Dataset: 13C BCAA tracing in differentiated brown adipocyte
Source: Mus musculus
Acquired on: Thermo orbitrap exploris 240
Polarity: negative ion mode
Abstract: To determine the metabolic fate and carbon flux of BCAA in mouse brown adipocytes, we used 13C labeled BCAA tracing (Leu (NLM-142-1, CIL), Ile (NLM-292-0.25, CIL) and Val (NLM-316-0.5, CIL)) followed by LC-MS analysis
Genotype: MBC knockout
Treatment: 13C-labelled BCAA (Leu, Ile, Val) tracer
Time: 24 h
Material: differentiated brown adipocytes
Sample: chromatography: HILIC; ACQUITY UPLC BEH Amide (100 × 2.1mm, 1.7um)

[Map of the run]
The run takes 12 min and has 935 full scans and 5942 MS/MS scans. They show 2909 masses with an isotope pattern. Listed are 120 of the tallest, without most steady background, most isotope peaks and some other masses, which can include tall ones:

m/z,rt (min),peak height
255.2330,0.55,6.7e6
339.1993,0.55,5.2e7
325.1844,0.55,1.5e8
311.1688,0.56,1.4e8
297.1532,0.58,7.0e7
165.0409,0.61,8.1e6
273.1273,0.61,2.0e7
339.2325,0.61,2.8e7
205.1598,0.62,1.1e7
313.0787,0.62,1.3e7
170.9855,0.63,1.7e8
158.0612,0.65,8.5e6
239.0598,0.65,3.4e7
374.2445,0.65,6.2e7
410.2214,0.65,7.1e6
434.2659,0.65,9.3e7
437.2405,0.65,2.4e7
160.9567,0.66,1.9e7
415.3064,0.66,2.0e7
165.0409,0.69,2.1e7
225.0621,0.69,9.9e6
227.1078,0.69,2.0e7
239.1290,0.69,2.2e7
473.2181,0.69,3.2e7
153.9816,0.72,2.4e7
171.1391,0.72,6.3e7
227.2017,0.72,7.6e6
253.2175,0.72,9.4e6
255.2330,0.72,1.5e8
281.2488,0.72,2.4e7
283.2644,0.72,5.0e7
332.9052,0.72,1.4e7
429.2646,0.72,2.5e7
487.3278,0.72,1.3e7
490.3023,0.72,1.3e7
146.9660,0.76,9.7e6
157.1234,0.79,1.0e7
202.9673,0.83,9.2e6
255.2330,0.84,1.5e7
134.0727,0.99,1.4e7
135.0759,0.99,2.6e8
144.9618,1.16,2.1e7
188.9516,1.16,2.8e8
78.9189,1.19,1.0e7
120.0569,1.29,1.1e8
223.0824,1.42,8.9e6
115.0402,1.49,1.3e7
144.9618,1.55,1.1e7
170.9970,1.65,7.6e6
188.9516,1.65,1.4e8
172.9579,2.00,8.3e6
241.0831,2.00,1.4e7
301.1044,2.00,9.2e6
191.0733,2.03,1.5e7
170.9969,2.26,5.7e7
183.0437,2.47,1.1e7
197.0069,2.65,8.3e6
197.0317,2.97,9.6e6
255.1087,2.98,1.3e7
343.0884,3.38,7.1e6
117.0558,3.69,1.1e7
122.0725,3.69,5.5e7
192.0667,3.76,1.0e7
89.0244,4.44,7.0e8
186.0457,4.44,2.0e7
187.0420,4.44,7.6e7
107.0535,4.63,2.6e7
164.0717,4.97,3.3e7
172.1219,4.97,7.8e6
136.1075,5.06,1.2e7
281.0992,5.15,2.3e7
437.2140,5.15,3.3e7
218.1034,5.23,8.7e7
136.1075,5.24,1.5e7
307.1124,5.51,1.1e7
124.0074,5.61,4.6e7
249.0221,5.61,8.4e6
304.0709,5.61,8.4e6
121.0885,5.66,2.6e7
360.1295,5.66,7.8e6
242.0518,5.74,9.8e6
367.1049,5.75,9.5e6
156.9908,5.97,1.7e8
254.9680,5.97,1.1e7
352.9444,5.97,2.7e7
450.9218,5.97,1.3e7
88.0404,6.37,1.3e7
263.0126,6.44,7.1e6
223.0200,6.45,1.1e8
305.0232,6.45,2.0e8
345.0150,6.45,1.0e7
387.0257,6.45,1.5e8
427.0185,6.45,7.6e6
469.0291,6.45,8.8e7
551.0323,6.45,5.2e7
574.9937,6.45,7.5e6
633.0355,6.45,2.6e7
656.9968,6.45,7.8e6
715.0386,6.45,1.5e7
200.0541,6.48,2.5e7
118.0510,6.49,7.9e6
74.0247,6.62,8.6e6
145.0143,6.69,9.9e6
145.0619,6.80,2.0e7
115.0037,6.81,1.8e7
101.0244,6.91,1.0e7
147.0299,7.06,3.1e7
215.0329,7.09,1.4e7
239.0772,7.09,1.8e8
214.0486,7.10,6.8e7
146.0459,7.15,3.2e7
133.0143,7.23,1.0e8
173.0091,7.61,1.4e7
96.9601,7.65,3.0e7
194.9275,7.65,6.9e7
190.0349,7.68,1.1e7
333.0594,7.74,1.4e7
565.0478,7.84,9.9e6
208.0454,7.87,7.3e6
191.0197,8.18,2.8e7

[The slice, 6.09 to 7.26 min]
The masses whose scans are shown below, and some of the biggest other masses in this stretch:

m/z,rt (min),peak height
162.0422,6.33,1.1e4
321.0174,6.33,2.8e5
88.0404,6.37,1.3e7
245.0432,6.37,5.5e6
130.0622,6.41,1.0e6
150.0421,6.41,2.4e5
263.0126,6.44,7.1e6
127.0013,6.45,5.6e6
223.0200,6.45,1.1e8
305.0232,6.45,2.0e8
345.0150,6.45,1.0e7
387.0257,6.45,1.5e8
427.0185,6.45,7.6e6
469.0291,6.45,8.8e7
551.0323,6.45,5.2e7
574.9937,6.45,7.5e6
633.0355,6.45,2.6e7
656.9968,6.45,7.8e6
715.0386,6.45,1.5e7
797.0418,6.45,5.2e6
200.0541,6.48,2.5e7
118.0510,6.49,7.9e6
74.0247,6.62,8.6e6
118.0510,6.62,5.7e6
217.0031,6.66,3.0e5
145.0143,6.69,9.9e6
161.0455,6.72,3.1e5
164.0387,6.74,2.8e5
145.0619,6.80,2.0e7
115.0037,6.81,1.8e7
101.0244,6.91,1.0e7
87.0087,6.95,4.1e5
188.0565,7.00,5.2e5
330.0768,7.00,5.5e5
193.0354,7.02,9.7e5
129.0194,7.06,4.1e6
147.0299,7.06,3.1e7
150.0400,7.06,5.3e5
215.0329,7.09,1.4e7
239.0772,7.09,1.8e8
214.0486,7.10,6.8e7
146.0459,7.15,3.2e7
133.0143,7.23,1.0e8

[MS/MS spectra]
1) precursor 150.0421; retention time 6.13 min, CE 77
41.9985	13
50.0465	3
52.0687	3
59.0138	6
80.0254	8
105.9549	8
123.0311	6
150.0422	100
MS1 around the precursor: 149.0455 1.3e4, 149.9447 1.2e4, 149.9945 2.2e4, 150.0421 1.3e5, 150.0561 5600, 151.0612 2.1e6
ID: Ion formula C5H4N5O-; adduct and structure open. Confidence 0.99.
Annotated peaks:
- 41.9985 CNO-
- 80.0254 C3H2N3-
- 123.0311 C4H3N4O-
- 150.0422 C5H4N5O- (precursor)

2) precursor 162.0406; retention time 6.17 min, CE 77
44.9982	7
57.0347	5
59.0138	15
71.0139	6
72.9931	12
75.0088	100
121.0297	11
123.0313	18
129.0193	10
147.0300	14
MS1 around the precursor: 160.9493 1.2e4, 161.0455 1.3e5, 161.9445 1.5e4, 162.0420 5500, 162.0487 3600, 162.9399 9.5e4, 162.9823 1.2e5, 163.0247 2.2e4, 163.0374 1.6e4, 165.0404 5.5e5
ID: Tentative formulas, best first: C5H8NO5-, score 0.78. If C5H8NO5-: assigned ions: 75.0088 C2H3O3-, 72.9931 C2HO3-, 71.0139 C3H3O2-, 59.0138 C2H3O2-, 57.0347 C3H5O-, 44.9982 CHO2-. The spectrum may be mixed.

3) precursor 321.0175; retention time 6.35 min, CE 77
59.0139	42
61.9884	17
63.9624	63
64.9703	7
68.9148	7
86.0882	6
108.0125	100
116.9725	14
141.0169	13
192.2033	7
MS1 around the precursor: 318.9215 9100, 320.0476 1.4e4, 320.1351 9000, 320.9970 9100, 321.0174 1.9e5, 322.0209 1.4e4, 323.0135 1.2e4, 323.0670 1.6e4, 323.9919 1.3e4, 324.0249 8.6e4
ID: Fragments with one fitting formula: 59.0139 C2H3O2-.

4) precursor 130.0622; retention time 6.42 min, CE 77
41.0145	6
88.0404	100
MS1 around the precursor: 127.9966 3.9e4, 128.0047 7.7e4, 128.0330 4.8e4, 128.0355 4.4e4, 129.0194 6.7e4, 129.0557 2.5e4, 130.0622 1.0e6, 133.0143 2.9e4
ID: C4H8N3O2-; most likely C4H9N3O2 as [M-H]-. No structure assigned. Confidence 0.99. Likely class: Carboxylic acids and derivatives.
Structure candidates for C4H9N3O2 [M-H]-, most likely first:
- Creatine, CN(CC(=O)O)C(=N)N (42%)
- 2-carbamimidamidopropanoic acid, CC(NC(=N)N)C(=O)O (8%)
- not listed (50%)
Annotated peaks:
- 88.0404 C3H6NO2-

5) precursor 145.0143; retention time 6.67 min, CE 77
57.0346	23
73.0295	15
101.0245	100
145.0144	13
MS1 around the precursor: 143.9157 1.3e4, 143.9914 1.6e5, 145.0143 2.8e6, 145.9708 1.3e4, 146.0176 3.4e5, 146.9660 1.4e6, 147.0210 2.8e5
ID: Ion formula C5H5O5-; adduct and structure open. Confidence 0.99.
Annotated peaks:
- 57.0346 C3H5O-
- 73.0295 C3H5O2-
- 101.0245 C4H5O3-
- 145.0144 C5H5O5- (precursor)

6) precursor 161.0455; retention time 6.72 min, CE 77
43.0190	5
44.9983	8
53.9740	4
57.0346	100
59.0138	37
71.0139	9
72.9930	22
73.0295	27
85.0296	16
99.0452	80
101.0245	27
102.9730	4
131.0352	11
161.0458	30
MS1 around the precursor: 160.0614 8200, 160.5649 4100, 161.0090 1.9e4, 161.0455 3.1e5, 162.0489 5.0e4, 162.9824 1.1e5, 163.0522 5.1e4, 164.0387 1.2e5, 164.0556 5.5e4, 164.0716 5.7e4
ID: [M-H]- of Meglutol (C6H10O5); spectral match. CC(O)(CC(=O)O)CC(=O)O.
Annotated peaks:
- 57.0346 C3H5O-
- 59.0138 C2H3O2- acetate or sugar cross-ring ion
- 73.0295 C3H5O2-
- 99.0452 C5H7O2-
- 101.0245 C4H5O3- from *C(C)(O)CC(=O)O
- 161.0458 C6H9O5- (precursor)

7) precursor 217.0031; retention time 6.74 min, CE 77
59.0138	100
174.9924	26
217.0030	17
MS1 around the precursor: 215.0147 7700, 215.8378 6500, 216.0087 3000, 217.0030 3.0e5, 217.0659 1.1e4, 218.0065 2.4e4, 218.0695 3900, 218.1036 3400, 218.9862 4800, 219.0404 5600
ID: Mass differences fit C2H2O to 174.9924. Fragments with one fitting formula: 59.0138 C2H3O2-.

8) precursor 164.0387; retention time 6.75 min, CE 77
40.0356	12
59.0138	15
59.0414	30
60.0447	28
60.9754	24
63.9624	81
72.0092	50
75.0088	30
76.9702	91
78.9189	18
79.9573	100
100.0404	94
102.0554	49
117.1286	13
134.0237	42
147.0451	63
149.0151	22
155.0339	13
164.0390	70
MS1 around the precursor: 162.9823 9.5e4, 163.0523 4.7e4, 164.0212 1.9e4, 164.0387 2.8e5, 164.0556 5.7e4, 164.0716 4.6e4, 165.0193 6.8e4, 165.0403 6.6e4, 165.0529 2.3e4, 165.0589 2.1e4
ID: Level 3: C5H11NO3S | [M-H]- | Methionine sulfoxide or isomer | CS(=O)CCC(N)C(=O)O.
Annotated peaks:
- 60.9754 CHOS-
- 72.0092 C2H2NO2-
- 76.9702 CHO2S-
- 100.0404 C4H6NO2-
- 164.0390 C5H10NO3S- (precursor)

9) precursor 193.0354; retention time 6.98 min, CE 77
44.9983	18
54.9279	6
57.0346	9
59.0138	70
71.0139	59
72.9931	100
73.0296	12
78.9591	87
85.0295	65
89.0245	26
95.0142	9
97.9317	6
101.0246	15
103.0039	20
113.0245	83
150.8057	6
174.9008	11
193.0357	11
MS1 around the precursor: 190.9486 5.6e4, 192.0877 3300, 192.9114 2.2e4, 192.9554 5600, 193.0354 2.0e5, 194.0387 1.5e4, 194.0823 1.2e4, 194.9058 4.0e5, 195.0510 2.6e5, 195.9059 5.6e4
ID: Ion formula C6H9O7-; adduct and structure open. Confidence 1.00. Likely class: Organooxygen compounds.
Annotated peaks:
- 44.9983 CHO2-
- 57.0346 C3H5O-
- 59.0138 C2H3O2-
- 71.0139 C3H3O2-
- 72.9931 C2HO3-
- 73.0296 C3H5O2-
- 85.0295 C4H5O2-
- 89.0245 C3H5O3-
- 95.0142 C5H3O2-
- 101.0246 C4H5O3-
- 103.0039 C3H3O4-
- 113.0245 C5H5O3-
- 193.0357 C6H9O7- (precursor)

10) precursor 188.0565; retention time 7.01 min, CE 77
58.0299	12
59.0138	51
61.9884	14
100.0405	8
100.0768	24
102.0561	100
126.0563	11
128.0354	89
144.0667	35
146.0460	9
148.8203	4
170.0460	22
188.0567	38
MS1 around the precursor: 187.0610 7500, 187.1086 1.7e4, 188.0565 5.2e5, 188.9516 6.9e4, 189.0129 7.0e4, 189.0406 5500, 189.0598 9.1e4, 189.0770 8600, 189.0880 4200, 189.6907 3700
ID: C7H11NO5, seen as [M-H]-. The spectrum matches N-acetyl-dl-glutamic acid, CC(O)=NC(CCC(=O)O)C(=O)O (MSI level 2).
Annotated peaks:
- 58.0299 C2H4NO-
- 59.0138 C2H3O2- acetate or sugar cross-ring ion
- 100.0405 C4H6NO2-
- 100.0768 C5H10NO-
- 102.0561 C4H8NO2-
- 126.0563 C6H8NO2-
- 128.0354 C5H6NO3- from *CC(N=C(C)O)C(=O)O
- 144.0667 C6H10NO3-
- 146.0460 C5H8NO4-
- 170.0460 C7H8NO4-
- 188.0567 C7H10NO5- (precursor)

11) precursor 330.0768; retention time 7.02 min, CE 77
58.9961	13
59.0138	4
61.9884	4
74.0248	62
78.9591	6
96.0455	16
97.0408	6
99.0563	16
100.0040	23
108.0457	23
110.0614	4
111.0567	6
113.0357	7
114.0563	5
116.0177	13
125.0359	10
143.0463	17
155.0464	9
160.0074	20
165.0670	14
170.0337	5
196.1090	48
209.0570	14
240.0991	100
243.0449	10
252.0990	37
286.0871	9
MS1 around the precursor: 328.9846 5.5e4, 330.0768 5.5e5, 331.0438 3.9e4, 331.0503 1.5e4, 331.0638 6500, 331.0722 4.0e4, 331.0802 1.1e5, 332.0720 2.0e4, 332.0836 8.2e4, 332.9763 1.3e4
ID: C12H16N3O6S-; most likely C12H17N3O6S as [M-H]-. No structure assigned. Confidence 0.99. Likely class: Carboxylic acids and derivatives.
Annotated peaks:
- 58.9961 C2H3S-
- 59.0138 C2H3O2-
- 74.0248 C2H4NO2-
- 96.0455 C5H6NO-
- 97.0408 C4H5N2O-
- 99.0563 C4H7N2O-
- 100.0040 C3H2NO3-
- 108.0457 C6H6NO-
- 110.0614 C6H8NO-
- 111.0567 C5H7N2O-
- 113.0357 C4H5N2O2-
- 114.0563 C5H8NO2-
- 116.0177 C4H6NOS-
- 125.0359 C5H5N2O2-
- 143.0463 C5H7N2O3-
- 155.0464 C6H7N2O3-
- 160.0074 C5H6NO3S-
- 165.0670 C8H9N2O2-
- 196.1090 C9H14N3O2-
- 209.0570 C9H9N2O4-
- 240.0991 C10H14N3O4-
- 243.0449 C9H11N2O4S-
- 252.0990 C11H14N3O4-
- 286.0871 C11H16N3O4S-

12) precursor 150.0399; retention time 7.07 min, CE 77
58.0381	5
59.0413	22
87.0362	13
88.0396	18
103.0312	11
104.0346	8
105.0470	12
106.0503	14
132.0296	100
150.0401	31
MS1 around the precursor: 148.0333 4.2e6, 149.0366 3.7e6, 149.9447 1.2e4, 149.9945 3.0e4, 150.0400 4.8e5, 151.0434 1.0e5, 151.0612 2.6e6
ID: Mass differences fit H2O to 132.0296, CO2 to 106.0503.

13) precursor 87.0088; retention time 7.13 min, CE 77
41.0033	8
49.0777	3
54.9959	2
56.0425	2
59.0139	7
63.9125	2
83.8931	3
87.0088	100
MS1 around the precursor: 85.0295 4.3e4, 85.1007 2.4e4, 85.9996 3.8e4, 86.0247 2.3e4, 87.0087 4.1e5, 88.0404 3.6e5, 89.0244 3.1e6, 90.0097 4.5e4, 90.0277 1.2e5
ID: Ion formula C3H3O3-; adduct and structure open. Confidence 1.00.
Annotated peaks:
- 41.0033 C2HO-
- 59.0139 C2H3O2-
- 87.0088 C3H3O3- (precursor)

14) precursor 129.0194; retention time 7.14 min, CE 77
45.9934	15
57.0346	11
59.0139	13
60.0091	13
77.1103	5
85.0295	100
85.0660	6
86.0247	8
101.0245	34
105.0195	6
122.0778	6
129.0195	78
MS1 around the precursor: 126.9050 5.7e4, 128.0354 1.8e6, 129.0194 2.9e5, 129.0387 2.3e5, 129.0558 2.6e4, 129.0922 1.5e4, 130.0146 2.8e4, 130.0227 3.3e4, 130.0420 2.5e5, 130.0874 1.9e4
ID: C5H5O4-; most likely C5H6O4 as [M-H]-. No structure assigned. Confidence 0.94.
Structure candidates for C5H6O4 [M-H]-, most likely first:
- 3-hydroxy-3-methyloxolane-2,5-dione, CC1(O)CC(=O)OC1=O (9%)
- Acetylpyruvic acid, CC(=O)CC(=O)C(=O)O (4%)
- 2,5-dioxopentanoic acid, O=CCCC(=O)C(=O)O (3%)
- not listed (84%)
Annotated peaks:
- 57.0346 C3H5O-
- 59.0139 C2H3O2-
- 85.0295 C4H5O2-
- 101.0245 C4H5O3-
- 129.0195 C5H5O4- (precursor)

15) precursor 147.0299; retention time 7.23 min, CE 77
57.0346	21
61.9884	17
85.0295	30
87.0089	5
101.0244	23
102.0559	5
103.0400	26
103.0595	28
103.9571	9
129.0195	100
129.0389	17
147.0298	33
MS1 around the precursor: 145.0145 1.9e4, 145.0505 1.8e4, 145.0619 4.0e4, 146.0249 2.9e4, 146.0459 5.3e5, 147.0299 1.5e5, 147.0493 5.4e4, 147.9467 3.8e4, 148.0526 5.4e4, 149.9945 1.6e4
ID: Level 2: 2-Hydroxyglutaric acid | C5H8O5 | [M-H]- | O=C(O)CCC(O)C(=O)O Alternative with the same formula: 3-Hydroxyglutaric acid (O=C(O)CC(O)CC(=O)O). (Hydroxy acids and derivatives).
Annotated peaks:
- 57.0346 C3H5O-
- 85.0295 C4H5O2-
- 101.0244 C4H5O3-
- 103.0400 C4H7O3-
- 129.0195 C5H5O4-
- 147.0298 C5H7O5- (precursor)

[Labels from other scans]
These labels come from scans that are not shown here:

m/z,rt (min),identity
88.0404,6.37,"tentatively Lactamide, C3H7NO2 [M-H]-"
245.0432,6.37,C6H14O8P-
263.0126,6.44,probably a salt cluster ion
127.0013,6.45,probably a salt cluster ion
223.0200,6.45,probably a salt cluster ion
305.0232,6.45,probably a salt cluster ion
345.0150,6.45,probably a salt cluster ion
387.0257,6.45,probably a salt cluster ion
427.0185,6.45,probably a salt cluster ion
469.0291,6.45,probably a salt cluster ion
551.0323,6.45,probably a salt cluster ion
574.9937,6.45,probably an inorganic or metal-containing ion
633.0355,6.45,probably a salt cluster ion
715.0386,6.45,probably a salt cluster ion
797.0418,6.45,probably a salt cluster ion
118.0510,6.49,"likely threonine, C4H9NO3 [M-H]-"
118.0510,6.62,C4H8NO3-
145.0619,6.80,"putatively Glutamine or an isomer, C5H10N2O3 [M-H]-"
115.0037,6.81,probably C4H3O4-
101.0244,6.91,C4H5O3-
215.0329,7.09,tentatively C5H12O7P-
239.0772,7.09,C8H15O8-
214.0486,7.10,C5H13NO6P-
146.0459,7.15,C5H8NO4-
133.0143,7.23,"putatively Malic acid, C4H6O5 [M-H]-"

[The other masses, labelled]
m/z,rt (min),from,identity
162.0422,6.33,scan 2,not assigned
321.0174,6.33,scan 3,not assigned
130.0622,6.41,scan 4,probably C4H9N3O2 [M-H]-
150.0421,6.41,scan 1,C5H4N5O-
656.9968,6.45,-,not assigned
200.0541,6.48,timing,probably [M-H+CH3COONa]- of the molecule that gives 118.0510 (likely threonine)
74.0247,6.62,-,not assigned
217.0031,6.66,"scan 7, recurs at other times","not assigned (perhaps background, or a peak's tail)"
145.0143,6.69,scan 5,C5H5O5-
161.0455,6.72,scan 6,"putatively Meglutol, C6H10O5 [M-H]-"
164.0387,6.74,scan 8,"tentatively Methionine sulfoxide or an isomer, C5H11NO3S [M-H]-"
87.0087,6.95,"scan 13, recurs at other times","C3H3O3- (perhaps background, or a peak's tail)"
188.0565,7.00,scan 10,"putatively N-acetyl-dl-glutamic acid, C7H11NO5 [M-H]-"
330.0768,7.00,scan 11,probably C12H17N3O6S [M-H]-
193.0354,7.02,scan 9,C6H9O7-
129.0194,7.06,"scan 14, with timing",probably [M-H-H2O]- of the molecule that gives 147.0299 (putatively 2-Hydroxyglutaric acid or an isomer)
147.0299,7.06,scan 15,"putatively 2-Hydroxyglutaric acid or an isomer, C5H8O5 [M-H]-"
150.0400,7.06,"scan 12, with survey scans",probably an isotope peak of 149.0366

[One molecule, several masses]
- At 6.49 min, 2 masses probably come from one molecule, likely threonine (C4H9NO3): 118.0510 [M-H]- and 200.0541 [M-H+CH3COONa]-.
- At 7.06 min, 2 masses probably come from one molecule, putatively 2-Hydroxyglutaric acid or an isomer (C5H8O5): 147.0299 [M-H]- and 129.0194 [M-H-H2O]-.